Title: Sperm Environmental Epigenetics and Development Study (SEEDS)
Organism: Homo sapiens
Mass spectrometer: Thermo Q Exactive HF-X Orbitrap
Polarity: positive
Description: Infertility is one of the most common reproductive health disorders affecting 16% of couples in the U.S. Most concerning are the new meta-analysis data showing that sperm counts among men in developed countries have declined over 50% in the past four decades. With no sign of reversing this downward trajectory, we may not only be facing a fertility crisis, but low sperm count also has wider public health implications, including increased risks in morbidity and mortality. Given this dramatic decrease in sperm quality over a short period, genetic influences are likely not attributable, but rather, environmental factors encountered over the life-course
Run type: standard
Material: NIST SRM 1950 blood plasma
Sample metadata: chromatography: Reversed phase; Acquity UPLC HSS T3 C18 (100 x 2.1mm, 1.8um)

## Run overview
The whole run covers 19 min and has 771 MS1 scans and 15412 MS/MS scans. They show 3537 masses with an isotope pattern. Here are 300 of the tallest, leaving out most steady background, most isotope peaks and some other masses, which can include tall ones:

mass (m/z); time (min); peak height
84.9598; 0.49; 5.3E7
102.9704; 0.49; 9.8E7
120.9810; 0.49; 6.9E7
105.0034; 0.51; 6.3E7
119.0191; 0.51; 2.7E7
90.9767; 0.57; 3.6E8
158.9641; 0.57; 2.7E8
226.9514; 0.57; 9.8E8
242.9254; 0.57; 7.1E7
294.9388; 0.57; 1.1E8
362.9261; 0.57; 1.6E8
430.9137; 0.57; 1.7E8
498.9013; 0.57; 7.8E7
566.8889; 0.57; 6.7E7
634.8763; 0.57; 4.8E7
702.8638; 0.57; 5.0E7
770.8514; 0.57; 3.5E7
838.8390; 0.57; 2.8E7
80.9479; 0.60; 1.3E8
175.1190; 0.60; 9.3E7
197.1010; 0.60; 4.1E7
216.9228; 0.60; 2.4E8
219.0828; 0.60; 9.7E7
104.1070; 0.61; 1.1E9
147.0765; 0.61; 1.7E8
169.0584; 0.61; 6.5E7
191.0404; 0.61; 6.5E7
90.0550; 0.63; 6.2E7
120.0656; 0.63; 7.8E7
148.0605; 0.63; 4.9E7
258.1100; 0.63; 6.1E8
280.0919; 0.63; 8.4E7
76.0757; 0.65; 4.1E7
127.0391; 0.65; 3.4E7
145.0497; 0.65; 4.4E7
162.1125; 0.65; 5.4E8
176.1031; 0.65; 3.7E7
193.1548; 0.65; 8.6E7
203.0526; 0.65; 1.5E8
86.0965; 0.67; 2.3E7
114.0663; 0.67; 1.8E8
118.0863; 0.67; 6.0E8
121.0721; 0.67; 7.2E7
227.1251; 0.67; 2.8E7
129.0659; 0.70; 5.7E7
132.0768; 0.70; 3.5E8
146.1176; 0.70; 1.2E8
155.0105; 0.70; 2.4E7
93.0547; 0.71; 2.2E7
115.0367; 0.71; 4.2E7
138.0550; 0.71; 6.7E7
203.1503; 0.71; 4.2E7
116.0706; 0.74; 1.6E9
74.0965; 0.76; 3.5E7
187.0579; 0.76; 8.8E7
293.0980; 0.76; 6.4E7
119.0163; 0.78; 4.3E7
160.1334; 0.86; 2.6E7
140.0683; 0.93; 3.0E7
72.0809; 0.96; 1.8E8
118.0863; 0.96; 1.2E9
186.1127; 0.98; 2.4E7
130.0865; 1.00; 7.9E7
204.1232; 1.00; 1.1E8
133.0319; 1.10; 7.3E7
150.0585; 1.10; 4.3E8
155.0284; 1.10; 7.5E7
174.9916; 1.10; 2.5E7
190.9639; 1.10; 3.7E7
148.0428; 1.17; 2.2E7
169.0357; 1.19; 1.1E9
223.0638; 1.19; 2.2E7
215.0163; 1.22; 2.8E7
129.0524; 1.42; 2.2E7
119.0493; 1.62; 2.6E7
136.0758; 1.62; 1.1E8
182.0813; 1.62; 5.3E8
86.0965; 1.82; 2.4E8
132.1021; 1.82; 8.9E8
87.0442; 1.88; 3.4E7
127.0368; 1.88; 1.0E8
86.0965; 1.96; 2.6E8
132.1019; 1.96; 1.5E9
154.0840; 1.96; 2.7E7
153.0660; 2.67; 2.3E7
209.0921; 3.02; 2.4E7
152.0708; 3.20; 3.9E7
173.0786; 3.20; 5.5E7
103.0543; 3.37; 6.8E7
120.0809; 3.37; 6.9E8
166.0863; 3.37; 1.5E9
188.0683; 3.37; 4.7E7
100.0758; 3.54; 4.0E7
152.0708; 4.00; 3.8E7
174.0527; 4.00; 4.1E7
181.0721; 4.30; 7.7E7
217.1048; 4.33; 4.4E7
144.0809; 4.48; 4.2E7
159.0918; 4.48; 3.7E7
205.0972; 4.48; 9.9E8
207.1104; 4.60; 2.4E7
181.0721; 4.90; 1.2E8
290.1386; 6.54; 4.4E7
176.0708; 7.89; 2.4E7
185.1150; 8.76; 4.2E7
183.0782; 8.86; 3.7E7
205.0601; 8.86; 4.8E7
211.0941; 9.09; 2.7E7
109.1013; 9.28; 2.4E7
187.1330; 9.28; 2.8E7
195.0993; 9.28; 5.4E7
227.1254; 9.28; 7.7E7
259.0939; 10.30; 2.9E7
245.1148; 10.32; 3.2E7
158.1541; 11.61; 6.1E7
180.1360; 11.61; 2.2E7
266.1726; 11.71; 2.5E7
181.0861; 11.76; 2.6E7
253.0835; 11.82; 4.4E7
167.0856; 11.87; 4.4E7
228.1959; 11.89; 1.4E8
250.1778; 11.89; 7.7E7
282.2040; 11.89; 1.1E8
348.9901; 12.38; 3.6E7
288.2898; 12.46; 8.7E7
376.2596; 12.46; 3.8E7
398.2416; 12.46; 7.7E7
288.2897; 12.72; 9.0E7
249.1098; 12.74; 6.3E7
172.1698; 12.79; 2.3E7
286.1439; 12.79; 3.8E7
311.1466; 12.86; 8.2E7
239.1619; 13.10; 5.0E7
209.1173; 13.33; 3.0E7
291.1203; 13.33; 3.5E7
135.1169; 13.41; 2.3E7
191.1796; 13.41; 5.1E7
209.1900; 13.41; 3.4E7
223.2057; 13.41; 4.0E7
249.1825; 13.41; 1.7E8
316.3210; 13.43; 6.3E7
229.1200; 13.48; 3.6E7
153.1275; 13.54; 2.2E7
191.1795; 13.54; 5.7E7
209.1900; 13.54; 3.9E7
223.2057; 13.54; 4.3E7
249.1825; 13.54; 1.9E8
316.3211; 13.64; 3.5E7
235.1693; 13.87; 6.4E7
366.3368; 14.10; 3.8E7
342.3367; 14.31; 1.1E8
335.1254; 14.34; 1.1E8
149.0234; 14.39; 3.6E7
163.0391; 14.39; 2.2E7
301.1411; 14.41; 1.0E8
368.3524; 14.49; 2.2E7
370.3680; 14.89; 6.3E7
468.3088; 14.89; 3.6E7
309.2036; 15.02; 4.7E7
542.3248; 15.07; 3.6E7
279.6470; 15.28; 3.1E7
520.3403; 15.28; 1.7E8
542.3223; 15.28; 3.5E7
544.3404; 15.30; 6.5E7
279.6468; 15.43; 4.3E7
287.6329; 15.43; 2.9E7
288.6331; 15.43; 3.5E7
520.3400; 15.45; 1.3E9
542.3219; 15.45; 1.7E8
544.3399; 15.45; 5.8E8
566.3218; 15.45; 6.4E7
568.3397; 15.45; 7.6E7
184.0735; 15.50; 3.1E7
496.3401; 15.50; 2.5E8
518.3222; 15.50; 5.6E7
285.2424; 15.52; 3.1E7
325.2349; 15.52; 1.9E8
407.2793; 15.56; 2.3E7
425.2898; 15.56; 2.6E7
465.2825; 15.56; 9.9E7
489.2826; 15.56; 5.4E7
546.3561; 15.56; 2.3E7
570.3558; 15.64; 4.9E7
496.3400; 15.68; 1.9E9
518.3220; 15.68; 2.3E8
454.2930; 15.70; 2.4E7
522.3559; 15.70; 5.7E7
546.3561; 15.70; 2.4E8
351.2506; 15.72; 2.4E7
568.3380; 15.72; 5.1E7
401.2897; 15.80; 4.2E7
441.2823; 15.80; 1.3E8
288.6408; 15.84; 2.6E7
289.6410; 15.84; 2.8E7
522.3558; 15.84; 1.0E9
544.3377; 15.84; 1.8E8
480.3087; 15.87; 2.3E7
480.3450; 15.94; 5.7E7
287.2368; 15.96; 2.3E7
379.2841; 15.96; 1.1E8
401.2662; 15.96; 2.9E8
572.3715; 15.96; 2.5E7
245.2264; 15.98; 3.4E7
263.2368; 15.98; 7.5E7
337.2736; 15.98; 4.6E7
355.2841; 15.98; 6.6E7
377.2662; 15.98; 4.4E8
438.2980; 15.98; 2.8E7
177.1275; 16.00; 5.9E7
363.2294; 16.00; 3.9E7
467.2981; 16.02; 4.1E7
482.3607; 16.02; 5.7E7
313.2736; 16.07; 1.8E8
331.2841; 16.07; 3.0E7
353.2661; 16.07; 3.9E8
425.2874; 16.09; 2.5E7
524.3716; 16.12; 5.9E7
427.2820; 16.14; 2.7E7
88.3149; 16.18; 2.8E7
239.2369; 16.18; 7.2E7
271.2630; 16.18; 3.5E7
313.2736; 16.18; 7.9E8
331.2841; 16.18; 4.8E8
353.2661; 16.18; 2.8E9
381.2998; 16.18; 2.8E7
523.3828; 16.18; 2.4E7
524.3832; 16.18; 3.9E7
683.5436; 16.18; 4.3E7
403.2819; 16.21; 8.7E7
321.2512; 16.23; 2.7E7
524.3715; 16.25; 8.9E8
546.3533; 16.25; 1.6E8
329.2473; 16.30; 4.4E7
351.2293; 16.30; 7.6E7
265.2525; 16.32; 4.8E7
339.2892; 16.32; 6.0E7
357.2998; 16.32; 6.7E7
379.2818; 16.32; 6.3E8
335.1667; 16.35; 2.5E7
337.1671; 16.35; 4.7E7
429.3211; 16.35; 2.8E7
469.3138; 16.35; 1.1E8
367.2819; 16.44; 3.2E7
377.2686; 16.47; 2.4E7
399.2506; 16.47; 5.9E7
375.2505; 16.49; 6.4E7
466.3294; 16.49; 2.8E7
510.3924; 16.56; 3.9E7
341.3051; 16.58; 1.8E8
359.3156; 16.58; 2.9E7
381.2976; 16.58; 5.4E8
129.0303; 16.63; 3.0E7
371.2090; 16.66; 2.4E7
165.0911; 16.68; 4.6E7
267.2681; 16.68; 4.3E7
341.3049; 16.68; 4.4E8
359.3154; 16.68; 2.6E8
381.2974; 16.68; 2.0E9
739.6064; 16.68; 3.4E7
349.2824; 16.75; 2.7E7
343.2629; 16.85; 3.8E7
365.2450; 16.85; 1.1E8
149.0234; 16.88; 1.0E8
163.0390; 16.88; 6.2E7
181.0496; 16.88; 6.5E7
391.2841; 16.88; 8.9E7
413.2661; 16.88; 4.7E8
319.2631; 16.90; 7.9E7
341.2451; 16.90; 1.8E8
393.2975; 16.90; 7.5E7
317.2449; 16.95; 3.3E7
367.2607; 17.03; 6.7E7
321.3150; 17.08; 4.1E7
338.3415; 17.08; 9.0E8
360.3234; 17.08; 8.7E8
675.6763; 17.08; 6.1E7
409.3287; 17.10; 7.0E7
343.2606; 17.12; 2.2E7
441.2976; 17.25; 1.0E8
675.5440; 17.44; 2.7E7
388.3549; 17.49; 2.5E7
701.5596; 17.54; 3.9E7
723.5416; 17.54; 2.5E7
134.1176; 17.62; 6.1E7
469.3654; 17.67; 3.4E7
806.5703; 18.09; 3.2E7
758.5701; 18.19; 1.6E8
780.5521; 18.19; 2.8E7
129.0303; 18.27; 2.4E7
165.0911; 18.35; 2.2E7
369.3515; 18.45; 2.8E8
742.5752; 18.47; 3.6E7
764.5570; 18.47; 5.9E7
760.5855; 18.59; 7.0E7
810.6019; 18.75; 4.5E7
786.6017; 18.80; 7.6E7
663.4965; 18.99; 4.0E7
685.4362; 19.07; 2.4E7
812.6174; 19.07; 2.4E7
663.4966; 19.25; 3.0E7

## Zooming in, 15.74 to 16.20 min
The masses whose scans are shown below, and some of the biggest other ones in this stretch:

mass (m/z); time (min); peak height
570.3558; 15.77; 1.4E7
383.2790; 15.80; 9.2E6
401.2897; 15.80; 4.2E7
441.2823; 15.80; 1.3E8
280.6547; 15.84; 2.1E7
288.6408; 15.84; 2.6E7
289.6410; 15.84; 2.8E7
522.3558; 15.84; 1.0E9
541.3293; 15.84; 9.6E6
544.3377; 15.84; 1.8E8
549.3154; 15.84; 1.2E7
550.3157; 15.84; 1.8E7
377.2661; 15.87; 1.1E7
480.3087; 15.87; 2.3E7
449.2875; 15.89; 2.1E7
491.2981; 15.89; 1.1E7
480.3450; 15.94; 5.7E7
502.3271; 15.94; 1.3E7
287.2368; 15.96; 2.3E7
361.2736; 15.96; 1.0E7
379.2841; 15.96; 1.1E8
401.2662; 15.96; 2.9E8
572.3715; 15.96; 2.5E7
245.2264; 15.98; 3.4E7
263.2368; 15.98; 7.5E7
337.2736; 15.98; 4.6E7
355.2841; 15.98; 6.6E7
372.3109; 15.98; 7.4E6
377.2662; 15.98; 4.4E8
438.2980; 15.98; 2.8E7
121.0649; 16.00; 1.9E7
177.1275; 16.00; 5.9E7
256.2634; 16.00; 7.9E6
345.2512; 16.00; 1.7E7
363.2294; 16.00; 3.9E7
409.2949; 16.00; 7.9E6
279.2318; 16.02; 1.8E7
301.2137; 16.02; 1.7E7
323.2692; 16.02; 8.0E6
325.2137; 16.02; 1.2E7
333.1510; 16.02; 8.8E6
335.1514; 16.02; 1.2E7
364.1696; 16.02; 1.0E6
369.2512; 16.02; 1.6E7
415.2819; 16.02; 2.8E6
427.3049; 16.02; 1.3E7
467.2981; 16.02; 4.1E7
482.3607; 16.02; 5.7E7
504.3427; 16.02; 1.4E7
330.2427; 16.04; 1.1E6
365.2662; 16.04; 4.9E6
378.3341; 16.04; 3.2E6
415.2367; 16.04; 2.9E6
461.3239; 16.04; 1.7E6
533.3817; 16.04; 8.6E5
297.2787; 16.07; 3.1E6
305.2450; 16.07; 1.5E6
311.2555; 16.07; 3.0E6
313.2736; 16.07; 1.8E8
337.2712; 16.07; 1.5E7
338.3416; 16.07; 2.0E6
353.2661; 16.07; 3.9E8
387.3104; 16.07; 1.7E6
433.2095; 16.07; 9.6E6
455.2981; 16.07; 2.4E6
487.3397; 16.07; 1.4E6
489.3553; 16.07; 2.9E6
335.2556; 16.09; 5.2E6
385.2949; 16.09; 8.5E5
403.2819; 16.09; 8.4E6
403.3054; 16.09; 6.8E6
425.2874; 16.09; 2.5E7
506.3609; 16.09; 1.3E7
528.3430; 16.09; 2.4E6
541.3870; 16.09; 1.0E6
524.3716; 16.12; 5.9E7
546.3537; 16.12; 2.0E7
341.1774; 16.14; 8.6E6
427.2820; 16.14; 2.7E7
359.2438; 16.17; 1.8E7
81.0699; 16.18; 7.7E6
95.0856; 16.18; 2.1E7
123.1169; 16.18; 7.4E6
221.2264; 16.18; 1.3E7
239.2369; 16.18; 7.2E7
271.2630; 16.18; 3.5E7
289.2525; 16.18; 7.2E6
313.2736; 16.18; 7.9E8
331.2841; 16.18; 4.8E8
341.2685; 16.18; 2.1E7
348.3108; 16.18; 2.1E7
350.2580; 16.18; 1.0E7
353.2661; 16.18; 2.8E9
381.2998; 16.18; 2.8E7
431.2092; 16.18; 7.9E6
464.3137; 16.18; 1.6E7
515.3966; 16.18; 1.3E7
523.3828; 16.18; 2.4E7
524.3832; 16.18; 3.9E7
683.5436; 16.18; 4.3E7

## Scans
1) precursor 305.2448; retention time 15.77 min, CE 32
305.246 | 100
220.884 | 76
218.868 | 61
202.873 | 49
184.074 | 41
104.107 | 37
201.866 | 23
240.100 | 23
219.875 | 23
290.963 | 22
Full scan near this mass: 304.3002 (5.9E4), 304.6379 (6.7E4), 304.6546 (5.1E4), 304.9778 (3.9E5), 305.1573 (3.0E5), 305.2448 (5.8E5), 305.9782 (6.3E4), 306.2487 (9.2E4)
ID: Small ions: 104.107 C5H14NO+. Often a marker: 104.107 (choline); isomers are possible. No confident formula. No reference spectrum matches. The spectrum may be mixed.

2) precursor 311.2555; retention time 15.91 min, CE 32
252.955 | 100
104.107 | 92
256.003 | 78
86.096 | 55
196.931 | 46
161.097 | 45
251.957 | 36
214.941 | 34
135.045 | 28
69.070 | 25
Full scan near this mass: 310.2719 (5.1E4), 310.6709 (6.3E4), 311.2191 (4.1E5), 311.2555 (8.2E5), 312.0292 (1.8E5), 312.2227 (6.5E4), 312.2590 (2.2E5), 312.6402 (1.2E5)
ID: Small ions: 104.107 C5H14NO+, 86.096 C5H12N+, 69.070 C5H9+. Often a marker: 104.107 (choline), 86.096 (leucine or isoleucine immonium); isomers are possible. No confident formula. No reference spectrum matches.

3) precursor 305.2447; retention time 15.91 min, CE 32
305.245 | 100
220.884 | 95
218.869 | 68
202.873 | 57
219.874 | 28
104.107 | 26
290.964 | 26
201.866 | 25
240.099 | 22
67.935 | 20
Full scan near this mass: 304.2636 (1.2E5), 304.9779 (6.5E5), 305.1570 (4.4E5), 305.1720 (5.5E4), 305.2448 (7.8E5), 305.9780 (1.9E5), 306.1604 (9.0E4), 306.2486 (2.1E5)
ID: Ion formula C18H34NaO2+; adduct and structure open. This ion alone may not settle the call. Some main peaks are unassigned, so the spectrum may be mixed. The spectrum may be mixed.

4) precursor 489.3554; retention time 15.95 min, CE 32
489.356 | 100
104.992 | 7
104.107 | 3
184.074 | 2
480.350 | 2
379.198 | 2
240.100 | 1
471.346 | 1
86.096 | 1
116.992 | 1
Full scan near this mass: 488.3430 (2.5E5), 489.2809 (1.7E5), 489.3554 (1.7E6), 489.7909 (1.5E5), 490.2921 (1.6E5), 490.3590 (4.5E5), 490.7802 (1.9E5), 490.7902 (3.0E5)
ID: Small ions: 104.107 C5H14NO+, 86.096 C5H12N+. Often a marker: 104.107 (choline); isomers are possible. No confident formula. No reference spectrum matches.

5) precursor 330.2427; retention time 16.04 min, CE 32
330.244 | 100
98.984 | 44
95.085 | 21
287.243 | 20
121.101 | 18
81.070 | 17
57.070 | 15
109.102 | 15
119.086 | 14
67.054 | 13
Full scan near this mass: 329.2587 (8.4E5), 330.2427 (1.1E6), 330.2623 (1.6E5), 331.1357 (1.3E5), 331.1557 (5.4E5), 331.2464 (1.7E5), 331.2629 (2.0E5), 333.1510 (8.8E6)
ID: Ion formula probably C21H32NO2+. This ion alone may not settle the call. Confidence 0.79.
Fragment ions:
  330.244: C21H32NO2+ precursor
  121.101: C9H13+
  119.086: C9H11+
  109.102: C8H13+
  95.085: C7H11+
  81.070: C6H9+
  67.054: C5H7+
  57.070: C4H9+

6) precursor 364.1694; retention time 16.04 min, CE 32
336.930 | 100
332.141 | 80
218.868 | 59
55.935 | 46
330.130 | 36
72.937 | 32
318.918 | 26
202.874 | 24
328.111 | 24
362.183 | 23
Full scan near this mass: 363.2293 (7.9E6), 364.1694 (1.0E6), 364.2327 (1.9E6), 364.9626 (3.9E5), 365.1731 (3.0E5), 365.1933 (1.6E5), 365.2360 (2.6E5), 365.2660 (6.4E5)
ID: Likely iron adduct ion: FeC16H35NO2Cl+. Confidence 0.62. The spectrum may be mixed.

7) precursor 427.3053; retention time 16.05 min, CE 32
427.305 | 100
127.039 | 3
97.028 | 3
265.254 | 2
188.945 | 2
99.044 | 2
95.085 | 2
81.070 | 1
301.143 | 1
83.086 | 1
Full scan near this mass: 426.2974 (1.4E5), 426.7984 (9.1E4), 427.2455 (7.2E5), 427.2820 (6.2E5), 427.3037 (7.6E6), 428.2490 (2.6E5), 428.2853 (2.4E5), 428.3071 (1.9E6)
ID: Ion formula C24H43O6+; adduct and structure open. This scan alone may not settle the call. Confidence 0.97.
Fragment ions:
  427.305: C24H43O6+ precursor
  127.039: C6H7O3+
  99.044: C5H7O2+
  97.028: C5H5O2+
  95.085: C7H11+
  83.086: C6H11+
  81.070: C6H9+

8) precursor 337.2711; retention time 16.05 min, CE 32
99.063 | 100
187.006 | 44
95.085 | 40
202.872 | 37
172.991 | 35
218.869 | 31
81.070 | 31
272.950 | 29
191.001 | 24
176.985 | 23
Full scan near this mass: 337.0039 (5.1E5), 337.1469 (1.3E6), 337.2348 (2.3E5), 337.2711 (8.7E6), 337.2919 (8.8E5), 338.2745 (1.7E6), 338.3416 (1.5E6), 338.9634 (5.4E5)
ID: Small ions: 95.085 C7H11+, 81.070 C6H9+. No confident formula. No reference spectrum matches.

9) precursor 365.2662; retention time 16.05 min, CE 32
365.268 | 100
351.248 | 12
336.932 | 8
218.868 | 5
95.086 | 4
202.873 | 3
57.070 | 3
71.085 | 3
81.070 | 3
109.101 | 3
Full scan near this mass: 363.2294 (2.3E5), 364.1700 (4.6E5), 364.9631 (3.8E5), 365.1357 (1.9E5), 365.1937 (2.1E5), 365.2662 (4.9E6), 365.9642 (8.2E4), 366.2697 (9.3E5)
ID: Ion formula C20H38NaO4+; adduct and structure open. This ion alone may not settle the call.

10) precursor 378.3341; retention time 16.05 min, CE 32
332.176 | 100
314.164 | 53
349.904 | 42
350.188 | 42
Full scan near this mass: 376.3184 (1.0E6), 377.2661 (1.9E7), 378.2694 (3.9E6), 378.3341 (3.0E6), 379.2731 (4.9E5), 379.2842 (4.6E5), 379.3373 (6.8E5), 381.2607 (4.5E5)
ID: Ion formula probably C22H45NNaO2+. This ion alone may not settle the call. The spectrum may be mixed.

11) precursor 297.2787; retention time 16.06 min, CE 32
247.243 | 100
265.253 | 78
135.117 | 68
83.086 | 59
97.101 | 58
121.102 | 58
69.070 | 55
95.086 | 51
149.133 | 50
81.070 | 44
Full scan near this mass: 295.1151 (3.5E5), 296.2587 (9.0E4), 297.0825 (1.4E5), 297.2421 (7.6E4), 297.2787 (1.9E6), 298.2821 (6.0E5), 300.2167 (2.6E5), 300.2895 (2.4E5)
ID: Likely formula C19H36O2 ([M+H]+, ion C19H37O2+). Confidence 0.83. Class: Fatty Acyls.
Fragment ions:
  265.253: C18H33O+ loss of CH4O
  247.243: C18H31+
  149.133: C11H17+
  135.117: C10H15+
  121.102: C9H13+
  97.101: C7H13+
  95.086: C7H11+
  83.086: C6H11+
  81.070: C6H9+
  69.070: C5H9+

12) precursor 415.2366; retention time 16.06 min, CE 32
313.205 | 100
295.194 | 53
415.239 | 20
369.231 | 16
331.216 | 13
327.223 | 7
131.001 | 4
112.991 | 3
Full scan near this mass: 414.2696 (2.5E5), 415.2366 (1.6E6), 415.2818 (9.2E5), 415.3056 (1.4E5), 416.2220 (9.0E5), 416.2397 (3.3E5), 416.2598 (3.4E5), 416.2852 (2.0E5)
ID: Neutral losses: CH2O2 to 369.231. Formula candidates: C19H35N4O4S+ 0.08. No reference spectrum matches.

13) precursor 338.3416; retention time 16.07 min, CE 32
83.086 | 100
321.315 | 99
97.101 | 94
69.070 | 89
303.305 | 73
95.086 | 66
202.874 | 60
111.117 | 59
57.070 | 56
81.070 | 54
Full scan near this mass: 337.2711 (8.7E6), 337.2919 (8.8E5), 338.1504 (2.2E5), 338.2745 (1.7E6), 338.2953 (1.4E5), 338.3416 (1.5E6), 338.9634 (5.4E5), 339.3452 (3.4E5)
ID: Likely the lipid FA 22:1 amide (C22H43NO, [M+H]+). Confidence 0.83. The spectrum may be mixed.
Fragment ions:
  321.315: C22H41O+ loss of NH3
  303.305: C22H39+ loss of H2O + NH3
  111.117: C8H15+
  97.101: C7H13+
  95.086: C7H11+
  83.086: C6H11+
  81.070: C6H9+
  69.070: C5H9+
  57.070: C4H9+

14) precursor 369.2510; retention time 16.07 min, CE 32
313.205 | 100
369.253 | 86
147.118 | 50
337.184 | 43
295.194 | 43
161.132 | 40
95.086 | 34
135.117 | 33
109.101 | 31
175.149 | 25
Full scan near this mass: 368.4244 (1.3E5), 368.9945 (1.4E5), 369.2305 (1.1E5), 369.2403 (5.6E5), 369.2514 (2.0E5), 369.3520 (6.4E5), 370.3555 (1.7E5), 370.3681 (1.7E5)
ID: Likely formula C21H34N2O2 ([M+Na]+, ion C21H34N2NaO2+). This ion alone may not settle the call. Confidence 0.79. The spectrum may be mixed.
Fragment ions:
  369.253: C21H34N2NaO2+ precursor
  175.149: C13H19+ loss of C8H15N2NaO2
  161.132: C12H17+
  135.117: C10H15+
  109.101: C8H13+
  95.086: C7H11+

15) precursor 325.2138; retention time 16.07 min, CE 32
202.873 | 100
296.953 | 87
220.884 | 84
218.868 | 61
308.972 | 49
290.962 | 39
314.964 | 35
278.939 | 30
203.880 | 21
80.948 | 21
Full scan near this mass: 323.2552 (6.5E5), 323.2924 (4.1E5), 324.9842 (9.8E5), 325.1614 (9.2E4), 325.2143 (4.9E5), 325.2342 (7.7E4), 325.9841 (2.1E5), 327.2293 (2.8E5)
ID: No confident formula. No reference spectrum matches. The spectrum may be mixed.

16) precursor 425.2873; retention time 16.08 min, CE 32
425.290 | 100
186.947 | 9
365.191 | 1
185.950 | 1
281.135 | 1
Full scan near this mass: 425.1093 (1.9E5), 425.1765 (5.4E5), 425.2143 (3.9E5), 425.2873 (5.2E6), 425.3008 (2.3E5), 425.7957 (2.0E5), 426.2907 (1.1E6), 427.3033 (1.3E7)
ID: Ion formula C22H42NaO6+; adduct and structure open. This ion alone may not settle the call.

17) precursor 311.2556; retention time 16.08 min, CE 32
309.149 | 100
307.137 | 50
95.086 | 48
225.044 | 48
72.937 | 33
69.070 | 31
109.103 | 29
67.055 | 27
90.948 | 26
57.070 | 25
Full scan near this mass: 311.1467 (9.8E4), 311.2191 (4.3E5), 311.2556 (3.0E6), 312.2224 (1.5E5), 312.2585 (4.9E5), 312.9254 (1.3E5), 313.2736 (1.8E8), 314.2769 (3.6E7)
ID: Small ions: 95.086 C7H11+, 69.070 C5H9+, 67.055 C5H7+, 57.070 C4H9+. No confident formula. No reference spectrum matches.

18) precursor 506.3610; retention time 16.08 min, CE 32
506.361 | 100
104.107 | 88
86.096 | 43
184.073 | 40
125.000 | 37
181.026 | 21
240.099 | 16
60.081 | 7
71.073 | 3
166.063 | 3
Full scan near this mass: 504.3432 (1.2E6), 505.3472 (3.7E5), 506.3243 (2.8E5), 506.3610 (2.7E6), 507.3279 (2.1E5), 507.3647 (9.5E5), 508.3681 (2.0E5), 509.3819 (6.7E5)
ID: A weak lead: LPC O-18:2, C26H52NO6P, [M+H]+. Confidence 0.50.
Fragment ions:
  506.361: C26H53NO6P+ precursor
  240.099: C8H19NO5P+
  184.073: C5H15NO4P+
  181.026: C5H10O5P+
  125.000: C2H6O4P+
  104.107: C5H14NO+
  86.096: C5H12N+
  60.081: C3H10N+

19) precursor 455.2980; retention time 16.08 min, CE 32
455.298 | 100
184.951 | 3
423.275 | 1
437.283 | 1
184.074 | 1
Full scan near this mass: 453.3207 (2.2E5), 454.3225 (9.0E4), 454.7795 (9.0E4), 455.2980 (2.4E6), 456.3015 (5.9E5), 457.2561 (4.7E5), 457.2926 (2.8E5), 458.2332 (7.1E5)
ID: Ion formula probably C23H44NaO7+.

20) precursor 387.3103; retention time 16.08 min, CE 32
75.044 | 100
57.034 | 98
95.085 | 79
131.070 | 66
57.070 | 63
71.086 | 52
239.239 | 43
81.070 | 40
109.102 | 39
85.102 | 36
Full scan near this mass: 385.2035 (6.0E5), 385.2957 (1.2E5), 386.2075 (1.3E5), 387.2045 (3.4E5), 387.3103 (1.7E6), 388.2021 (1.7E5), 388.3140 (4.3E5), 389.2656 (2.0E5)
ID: Formula candidates: C22H43O5+ 0.83. The first would be C22H42O5 as [M+H]+. Assuming C22H43O5+: fragment formulas: 131.070 C6H11O3+, 109.102 C8H13+, 95.085 C7H11+, 85.102 C6H13+, 81.070 C6H9+, 75.044 C3H7O2+, 71.086 C5H11+, 57.070 C4H9+, 57.034 C3H5O+. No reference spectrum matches.

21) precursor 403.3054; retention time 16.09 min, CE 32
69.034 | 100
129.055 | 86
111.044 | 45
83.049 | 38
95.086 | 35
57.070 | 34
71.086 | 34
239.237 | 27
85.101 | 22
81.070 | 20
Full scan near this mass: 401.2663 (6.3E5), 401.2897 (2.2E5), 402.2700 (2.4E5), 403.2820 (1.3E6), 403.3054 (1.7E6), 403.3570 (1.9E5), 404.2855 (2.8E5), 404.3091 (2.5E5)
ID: [M+H]+ of C22H42O6; a weak lead is Span 40, CCCCCCCCCCCCCCCC(=O)OCC(O)C1OCC(O)C1O or something close to it. Confidence 0.66.
Fragment ions:
  239.237: C16H31O+ loss of C6H12O5
  129.055: C6H9O3+
  111.044: C6H7O2+
  95.086: C7H11+
  85.101: C6H13+
  83.049: C5H7O+
  81.070: C6H9+
  71.086: C5H11+
  69.034: C4H5O+
  57.070: C4H9+

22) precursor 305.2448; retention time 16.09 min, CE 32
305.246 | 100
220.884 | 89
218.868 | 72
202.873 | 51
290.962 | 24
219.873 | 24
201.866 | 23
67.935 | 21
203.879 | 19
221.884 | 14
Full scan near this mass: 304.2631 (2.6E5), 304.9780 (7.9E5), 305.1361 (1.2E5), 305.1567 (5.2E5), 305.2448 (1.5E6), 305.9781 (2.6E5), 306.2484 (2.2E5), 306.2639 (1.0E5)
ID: Ion formula C18H34NaO2+; adduct and structure open. This ion alone may not settle the call. Some main peaks are unassigned, so the spectrum may be mixed. The spectrum may be mixed.

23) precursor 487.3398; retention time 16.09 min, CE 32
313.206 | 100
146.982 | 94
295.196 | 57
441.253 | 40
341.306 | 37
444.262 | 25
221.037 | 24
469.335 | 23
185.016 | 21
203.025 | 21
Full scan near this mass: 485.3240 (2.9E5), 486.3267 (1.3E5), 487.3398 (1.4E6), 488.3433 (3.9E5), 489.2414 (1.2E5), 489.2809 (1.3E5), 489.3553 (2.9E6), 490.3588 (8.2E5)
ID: No confident formula. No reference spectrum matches.

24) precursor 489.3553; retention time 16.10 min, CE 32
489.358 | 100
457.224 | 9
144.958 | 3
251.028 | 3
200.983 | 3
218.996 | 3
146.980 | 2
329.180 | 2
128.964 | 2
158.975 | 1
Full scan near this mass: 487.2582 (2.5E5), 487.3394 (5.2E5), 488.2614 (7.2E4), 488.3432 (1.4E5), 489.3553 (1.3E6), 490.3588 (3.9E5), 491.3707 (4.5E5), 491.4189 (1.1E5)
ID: No confident formula. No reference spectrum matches.

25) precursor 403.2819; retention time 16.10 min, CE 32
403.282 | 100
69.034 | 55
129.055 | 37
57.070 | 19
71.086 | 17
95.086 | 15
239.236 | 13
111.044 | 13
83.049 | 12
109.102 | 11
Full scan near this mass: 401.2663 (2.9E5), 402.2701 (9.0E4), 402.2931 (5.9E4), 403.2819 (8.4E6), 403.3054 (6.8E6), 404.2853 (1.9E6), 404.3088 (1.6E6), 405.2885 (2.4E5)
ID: A weak lead: MG 20:3, C23H40O4, [M+Na]+. This ion alone may not settle the call. Confidence 0.90.
Fragment ions:
  403.282: C23H40NaO4+ precursor
  239.236: C16H31O+ loss of C7H9NaO3
  129.055: C6H9O3+
  111.044: C6H7O2+
  109.102: C8H13+
  95.086: C7H11+
  83.049: C5H7O+
  71.086: C5H11+
  69.034: C4H5O+
  57.070: C4H9+

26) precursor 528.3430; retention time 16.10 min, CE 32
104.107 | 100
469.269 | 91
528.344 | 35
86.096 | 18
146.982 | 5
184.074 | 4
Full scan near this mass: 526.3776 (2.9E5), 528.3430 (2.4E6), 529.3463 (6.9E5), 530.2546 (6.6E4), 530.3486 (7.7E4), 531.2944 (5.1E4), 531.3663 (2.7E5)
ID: Comes out with scan 18, and the two masses fit one molecule, C26H52NO6P, as [M+H]+ there and [M+Na]+ here. Likely the lipid LPC O-18:2 (C26H52NO6P, [M+Na]+). Confidence 0.83.
Fragment ions:
  528.344: C26H52NNaO6P+ precursor
  469.269: C23H43NaO6P+ loss of C3H9N
  146.982: C2H5NaO4P+
  104.107: C5H14NO+
  86.096: C5H12N+

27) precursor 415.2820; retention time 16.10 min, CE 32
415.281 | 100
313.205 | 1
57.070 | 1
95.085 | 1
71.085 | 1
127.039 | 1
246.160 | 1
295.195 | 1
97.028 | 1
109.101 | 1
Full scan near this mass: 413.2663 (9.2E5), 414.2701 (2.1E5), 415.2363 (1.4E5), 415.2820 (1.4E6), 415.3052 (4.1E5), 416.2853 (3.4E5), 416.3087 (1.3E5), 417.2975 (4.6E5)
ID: Ion formula C24H40NaO4+; adduct and structure open. This scan alone may not settle the call. Confidence 0.97.
Fragment ions:
  415.281: C24H40NaO4+ precursor
  127.039: C6H7O3+
  109.101: C8H13+
  97.028: C5H5O2+
  95.085: C7H11+
  71.085: C5H11+
  57.070: C4H9+

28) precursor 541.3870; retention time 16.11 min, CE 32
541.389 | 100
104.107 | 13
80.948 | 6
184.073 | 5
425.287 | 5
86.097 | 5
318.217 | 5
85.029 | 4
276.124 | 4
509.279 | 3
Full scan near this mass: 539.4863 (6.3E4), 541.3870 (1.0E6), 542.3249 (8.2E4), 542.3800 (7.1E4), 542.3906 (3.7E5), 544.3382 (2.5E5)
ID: Small ions: 104.107 C5H14NO+, 86.097 C5H12N+, 85.029 C4H5O2+. Often a marker: 104.107 (choline); isomers are possible. No confident formula. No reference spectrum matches.

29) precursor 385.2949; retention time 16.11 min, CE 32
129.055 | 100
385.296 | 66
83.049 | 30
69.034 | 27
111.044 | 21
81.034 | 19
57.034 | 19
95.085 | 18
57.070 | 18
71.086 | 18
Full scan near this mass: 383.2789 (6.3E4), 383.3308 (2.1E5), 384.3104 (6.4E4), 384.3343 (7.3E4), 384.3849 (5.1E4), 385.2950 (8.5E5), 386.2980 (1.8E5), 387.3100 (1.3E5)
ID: Appears at about the same time as scan 21, and together they fit one molecule, C22H42O6, as [M+H]+ there and [M+H-H2O]+ here. [M+H-H2O]+ of C22H42O6; a weak lead is Span 40, CCCCCCCCCCCCCCCC(=O)OCC(O)C1OCC(O)C1O or something close to it. Confidence 0.63. Class: Fatty Acyls.
Fragment ions:
  385.296: C22H41O5+ precursor
  129.055: C6H9O3+
  111.044: C6H7O2+
  95.085: C7H11+
  83.049: C5H7O+
  81.034: C5H5O+
  71.086: C5H11+
  69.034: C4H5O+
  57.070: C4H9+
  57.034: C3H5O+

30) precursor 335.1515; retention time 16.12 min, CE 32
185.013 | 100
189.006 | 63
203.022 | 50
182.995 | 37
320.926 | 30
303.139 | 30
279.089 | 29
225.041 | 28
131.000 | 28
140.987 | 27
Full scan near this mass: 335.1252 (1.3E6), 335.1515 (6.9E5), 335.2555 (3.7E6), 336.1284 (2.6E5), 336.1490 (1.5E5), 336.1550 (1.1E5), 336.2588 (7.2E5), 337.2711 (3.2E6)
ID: Likely nickel adduct ion: NiC16H27N3O+. This scan alone may not settle the call. Confidence 0.75. The spectrum may be mixed.

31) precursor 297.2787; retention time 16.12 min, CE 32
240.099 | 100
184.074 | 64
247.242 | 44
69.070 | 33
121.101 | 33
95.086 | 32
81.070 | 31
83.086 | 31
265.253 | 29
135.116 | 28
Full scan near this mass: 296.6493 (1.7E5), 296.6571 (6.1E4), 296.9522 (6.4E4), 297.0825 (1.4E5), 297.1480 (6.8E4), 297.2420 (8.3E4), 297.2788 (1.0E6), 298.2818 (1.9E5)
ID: Neutral losses: CH4O to 265.253. Small ions: 95.086 C7H11+, 83.086 C6H11+, 81.070 C6H9+, 69.070 C5H9+. No confident formula. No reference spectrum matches.

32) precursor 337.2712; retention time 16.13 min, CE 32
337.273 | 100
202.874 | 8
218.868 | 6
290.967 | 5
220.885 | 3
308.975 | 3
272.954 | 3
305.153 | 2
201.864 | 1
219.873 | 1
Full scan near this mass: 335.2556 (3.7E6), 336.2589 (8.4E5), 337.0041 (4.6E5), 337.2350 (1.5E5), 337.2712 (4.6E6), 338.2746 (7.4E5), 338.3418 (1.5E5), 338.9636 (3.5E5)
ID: No confident formula. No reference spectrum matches.

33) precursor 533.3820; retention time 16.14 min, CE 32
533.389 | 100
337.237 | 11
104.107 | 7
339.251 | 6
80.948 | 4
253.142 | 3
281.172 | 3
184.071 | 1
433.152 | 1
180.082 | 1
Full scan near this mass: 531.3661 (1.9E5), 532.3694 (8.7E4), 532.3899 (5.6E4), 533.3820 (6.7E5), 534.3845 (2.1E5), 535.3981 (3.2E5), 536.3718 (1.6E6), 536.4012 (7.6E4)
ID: Small ions: 104.107 C5H14NO+. Often a marker: 104.107 (choline); isomers are possible. No confident formula. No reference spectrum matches.

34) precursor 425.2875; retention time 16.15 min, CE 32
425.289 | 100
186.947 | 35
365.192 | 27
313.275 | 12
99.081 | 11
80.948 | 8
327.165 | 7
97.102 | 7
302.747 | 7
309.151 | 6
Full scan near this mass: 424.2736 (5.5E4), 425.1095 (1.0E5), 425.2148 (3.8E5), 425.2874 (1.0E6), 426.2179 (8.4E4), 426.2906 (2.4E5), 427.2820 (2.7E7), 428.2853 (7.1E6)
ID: Comes out with scan 21, and together they fit one molecule, C22H42O6, as [M+H]+ there and [M+Na]+ here. That would make the ion C22H42NaO6+.

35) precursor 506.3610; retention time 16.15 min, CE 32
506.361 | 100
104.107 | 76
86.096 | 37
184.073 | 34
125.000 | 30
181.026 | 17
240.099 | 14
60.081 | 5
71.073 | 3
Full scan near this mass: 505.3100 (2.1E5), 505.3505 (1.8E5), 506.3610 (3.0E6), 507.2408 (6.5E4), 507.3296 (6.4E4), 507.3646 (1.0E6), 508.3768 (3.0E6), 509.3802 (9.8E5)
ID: Elutes with scan 26, and the two masses fit one molecule, C26H52NO6P, as [M+Na]+ there and [M+H]+ here. A weak lead: LPC O-18:2, C26H52NO6P, [M+H]+. Confidence 0.50.
Fragment ions:
  506.361: C26H53NO6P+ precursor
  240.099: C8H19NO5P+
  184.073: C5H15NO4P+
  181.026: C5H10O5P+
  125.000: C2H6O4P+
  104.107: C5H14NO+
  86.096: C5H12N+
  60.081: C3H10N+

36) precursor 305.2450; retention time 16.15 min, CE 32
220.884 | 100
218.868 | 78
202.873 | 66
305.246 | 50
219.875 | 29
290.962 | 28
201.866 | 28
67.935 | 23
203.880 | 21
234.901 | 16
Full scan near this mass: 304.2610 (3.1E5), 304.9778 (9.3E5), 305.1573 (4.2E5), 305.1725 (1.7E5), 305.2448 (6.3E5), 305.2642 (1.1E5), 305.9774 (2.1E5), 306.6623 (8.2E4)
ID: Ion formula C18H34NaO2+; adduct and structure open. This ion alone may not settle the call. Some main peaks are unassigned, so the spectrum may be mixed. The spectrum may be mixed.

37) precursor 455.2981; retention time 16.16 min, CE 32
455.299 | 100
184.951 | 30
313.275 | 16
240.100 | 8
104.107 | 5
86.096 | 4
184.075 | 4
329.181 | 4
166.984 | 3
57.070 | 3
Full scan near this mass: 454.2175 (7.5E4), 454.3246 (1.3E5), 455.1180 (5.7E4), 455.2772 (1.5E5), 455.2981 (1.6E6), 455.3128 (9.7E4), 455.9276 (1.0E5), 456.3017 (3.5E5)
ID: Small ions: 104.107 C5H14NO+, 86.096 C5H12N+, 57.070 C4H9+. Often a marker: 104.107 (choline); isomers are possible. No confident formula. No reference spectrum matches.

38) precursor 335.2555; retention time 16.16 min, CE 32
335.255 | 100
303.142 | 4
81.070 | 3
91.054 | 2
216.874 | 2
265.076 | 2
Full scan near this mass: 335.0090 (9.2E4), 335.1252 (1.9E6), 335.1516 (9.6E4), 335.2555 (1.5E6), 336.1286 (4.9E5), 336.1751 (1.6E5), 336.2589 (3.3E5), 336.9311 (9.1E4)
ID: Ion formula probably C19H36NaO3+. This ion alone may not settle the call. The spectrum may be mixed.

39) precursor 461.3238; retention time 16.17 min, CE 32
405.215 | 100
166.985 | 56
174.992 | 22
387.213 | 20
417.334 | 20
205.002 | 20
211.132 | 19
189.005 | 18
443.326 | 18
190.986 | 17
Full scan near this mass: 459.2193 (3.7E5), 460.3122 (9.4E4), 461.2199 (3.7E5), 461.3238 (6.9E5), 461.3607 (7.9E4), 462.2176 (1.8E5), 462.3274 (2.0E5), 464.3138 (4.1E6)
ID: Neutral losses: CO2 to 417.334. No confident formula. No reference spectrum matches.

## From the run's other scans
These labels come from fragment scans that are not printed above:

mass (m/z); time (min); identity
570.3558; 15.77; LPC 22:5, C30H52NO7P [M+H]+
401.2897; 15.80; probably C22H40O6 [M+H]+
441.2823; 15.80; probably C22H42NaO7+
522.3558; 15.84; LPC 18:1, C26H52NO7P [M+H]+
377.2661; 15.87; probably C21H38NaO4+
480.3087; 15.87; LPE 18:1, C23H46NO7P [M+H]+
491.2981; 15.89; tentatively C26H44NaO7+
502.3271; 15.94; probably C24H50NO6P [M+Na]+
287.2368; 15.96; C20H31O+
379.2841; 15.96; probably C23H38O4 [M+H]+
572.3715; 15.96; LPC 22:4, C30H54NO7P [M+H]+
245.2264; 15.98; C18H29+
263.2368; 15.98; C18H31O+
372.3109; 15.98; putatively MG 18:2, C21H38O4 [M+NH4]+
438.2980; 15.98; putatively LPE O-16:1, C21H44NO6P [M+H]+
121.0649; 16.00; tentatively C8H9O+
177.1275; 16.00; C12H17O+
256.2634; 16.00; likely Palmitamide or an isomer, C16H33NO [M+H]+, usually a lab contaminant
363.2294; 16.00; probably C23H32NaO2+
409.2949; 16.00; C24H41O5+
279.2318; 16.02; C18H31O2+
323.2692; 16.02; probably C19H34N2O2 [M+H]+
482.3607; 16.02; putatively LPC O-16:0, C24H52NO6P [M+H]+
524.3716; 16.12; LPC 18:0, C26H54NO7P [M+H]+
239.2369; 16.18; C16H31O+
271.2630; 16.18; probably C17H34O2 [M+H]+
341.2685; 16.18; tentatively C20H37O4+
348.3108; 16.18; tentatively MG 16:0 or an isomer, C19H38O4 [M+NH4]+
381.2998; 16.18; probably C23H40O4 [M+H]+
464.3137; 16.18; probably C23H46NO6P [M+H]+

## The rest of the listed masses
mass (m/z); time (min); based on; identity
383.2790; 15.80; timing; probably [M+H-H2O]+ of the molecule that gives 401.2897 (C22H40O6)
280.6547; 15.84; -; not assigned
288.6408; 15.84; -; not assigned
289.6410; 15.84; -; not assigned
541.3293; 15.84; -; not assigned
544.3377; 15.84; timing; probably [M+Na]+ of the molecule that gives 522.3558 (LPC 18:1)
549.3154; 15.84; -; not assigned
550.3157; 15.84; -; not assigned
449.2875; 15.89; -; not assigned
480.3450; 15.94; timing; probably [M+H]+ of the molecule that gives 502.3271 (C24H50NO6P)
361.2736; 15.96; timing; probably [M+H-H2O]+ of the molecule that gives 379.2841 (C23H38O4)
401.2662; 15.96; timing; probably [M+Na]+ of the molecule that gives 379.2841 (C23H38O4)
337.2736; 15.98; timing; probably [M+H-H2O]+ of the molecule that gives 372.3109 (putatively MG 18:2)
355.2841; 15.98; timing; probably [M+H]+ of the molecule that gives 372.3109 (putatively MG 18:2)
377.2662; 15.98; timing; probably [M+Na]+ of the molecule that gives 372.3109 (putatively MG 18:2)
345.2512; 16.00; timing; probably [M+Na]+ of the molecule that gives 323.2692 (C19H34N2O2)
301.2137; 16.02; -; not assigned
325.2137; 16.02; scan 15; not assigned
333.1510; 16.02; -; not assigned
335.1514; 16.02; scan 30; probably a nickel adduct ion
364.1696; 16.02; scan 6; probably an iron adduct ion
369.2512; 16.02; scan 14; probably C21H34N2O2 [M+Na]+ (the spectrum may be mixed)
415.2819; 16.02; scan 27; probably C24H40NaO4+
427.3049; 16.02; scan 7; probably C24H43O6+
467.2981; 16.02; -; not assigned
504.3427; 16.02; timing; probably [M+Na]+ of the molecule that gives 482.3607 (putatively LPC O-16:0)
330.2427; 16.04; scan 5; tentatively C21H32NO2+
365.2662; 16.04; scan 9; probably C20H38NaO4+
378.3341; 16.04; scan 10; tentatively C22H45NNaO2+ (the spectrum may be mixed)
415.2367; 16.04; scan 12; not assigned
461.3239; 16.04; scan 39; not assigned
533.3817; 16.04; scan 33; not assigned
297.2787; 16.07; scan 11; probably C19H36O2 [M+H]+
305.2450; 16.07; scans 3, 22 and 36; probably C18H34NaO2+ (the spectrum may be mixed)
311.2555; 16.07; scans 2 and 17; not assigned
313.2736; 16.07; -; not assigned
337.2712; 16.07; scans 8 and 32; not assigned
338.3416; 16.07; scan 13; likely FA 22:1 amide, C22H43NO [M+H]+ (the spectrum may be mixed), usually a lab contaminant
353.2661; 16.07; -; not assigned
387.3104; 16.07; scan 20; not assigned
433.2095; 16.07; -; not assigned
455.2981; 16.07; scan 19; tentatively C23H44NaO7+
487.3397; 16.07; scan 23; not assigned
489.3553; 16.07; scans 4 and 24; not assigned
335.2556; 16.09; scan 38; tentatively C19H36NaO3+ (the spectrum may be mixed)
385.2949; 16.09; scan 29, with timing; probably [M+H-H2O]+ of the molecule that gives 403.3054 (tentatively Span 40 or an isomer), usually a lab contaminant
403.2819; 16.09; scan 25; tentatively MG 20:3, C23H40O4 [M+Na]+
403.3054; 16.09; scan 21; tentatively Span 40 or an isomer, C22H42O6 [M+H]+, usually a lab contaminant
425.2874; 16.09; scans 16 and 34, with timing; probably [M+Na]+ of the molecule that gives 403.3054 (tentatively Span 40 or an isomer), usually a lab contaminant
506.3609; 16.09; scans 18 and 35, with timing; probably [M+H]+ of the molecule that gives 528.3430 (likely LPC O-18:2)
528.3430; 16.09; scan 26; likely LPC O-18:2, C26H52NO6P [M+Na]+
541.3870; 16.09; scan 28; not assigned
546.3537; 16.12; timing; probably [M+Na]+ of the molecule that gives 524.3716 (LPC 18:0)
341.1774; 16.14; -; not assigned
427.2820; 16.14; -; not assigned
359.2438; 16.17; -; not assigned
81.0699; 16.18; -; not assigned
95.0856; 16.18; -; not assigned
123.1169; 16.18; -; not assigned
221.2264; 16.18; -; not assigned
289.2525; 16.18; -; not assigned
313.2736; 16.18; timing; probably [M+H-H2O]+ of the molecule that gives 348.3108 (tentatively MG 16:0 or an isomer)
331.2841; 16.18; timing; probably [M+H]+ of the molecule that gives 348.3108 (tentatively MG 16:0 or an isomer)
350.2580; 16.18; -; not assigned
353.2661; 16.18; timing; probably [M+Na]+ of the molecule that gives 348.3108 (tentatively MG 16:0 or an isomer)
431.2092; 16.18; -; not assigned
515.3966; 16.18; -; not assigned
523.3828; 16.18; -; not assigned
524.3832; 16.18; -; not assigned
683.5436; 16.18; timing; probably [2M+Na]+ of the molecule that gives 348.3108 (tentatively MG 16:0 or an isomer)

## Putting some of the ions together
- At 15.80 min, 2 masses probably come from one molecule, C22H40O6: 401.2897 [M+H]+ and 383.2790 [M+H-H2O]+.
- At 15.84 min, 2 masses probably come from one molecule, LPC 18:1 (C26H52NO7P): 522.3558 [M+H]+ and 544.3377 [M+Na]+.
- At 15.94 min, 2 masses probably come from one molecule, C24H50NO6P: 502.3271 [M+Na]+ and 480.3450 [M+H]+.
- At 15.96 min, 3 masses probably come from one molecule, C23H38O4: 379.2841 [M+H]+, 401.2662 [M+Na]+ and 361.2736 [M+H-H2O]+.
- At 15.98 min, 4 masses probably come from one molecule, putatively MG 18:2 (C21H38O4): 372.3109 [M+NH4]+, 355.2841 [M+H]+, 377.2662 [M+Na]+ and 337.2736 [M+H-H2O]+.
- At 16.02 min, 2 masses probably come from one molecule, putatively LPC O-16:0 (C24H52NO6P): 482.3607 [M+H]+ and 504.3427 [M+Na]+.
- At 16.02 min, 2 masses probably come from one molecule, C19H34N2O2: 323.2692 [M+H]+ and 345.2512 [M+Na]+.
- At 16.09 min, 2 masses probably come from one molecule, likely LPC O-18:2 (C26H52NO6P): 528.3430 [M+Na]+ and 506.3609 [M+H]+.
- At 16.09 min, 3 masses probably come from one molecule, tentatively Span 40 or an isomer (C22H42O6), usually a lab contaminant: 403.3054 [M+H]+, 425.2874 [M+Na]+ and 385.2949 [M+H-H2O]+.
- At 16.12 min, 2 masses probably come from one molecule, LPC 18:0 (C26H54NO7P): 524.3716 [M+H]+ and 546.3537 [M+Na]+.
- At 16.18 min, 5 masses probably come from one molecule, tentatively MG 16:0 or an isomer (C19H38O4): 348.3108 [M+NH4]+, 331.2841 [M+H]+, 353.2661 [M+Na]+, 313.2736 [M+H-H2O]+ and 683.5436 [2M+Na]+.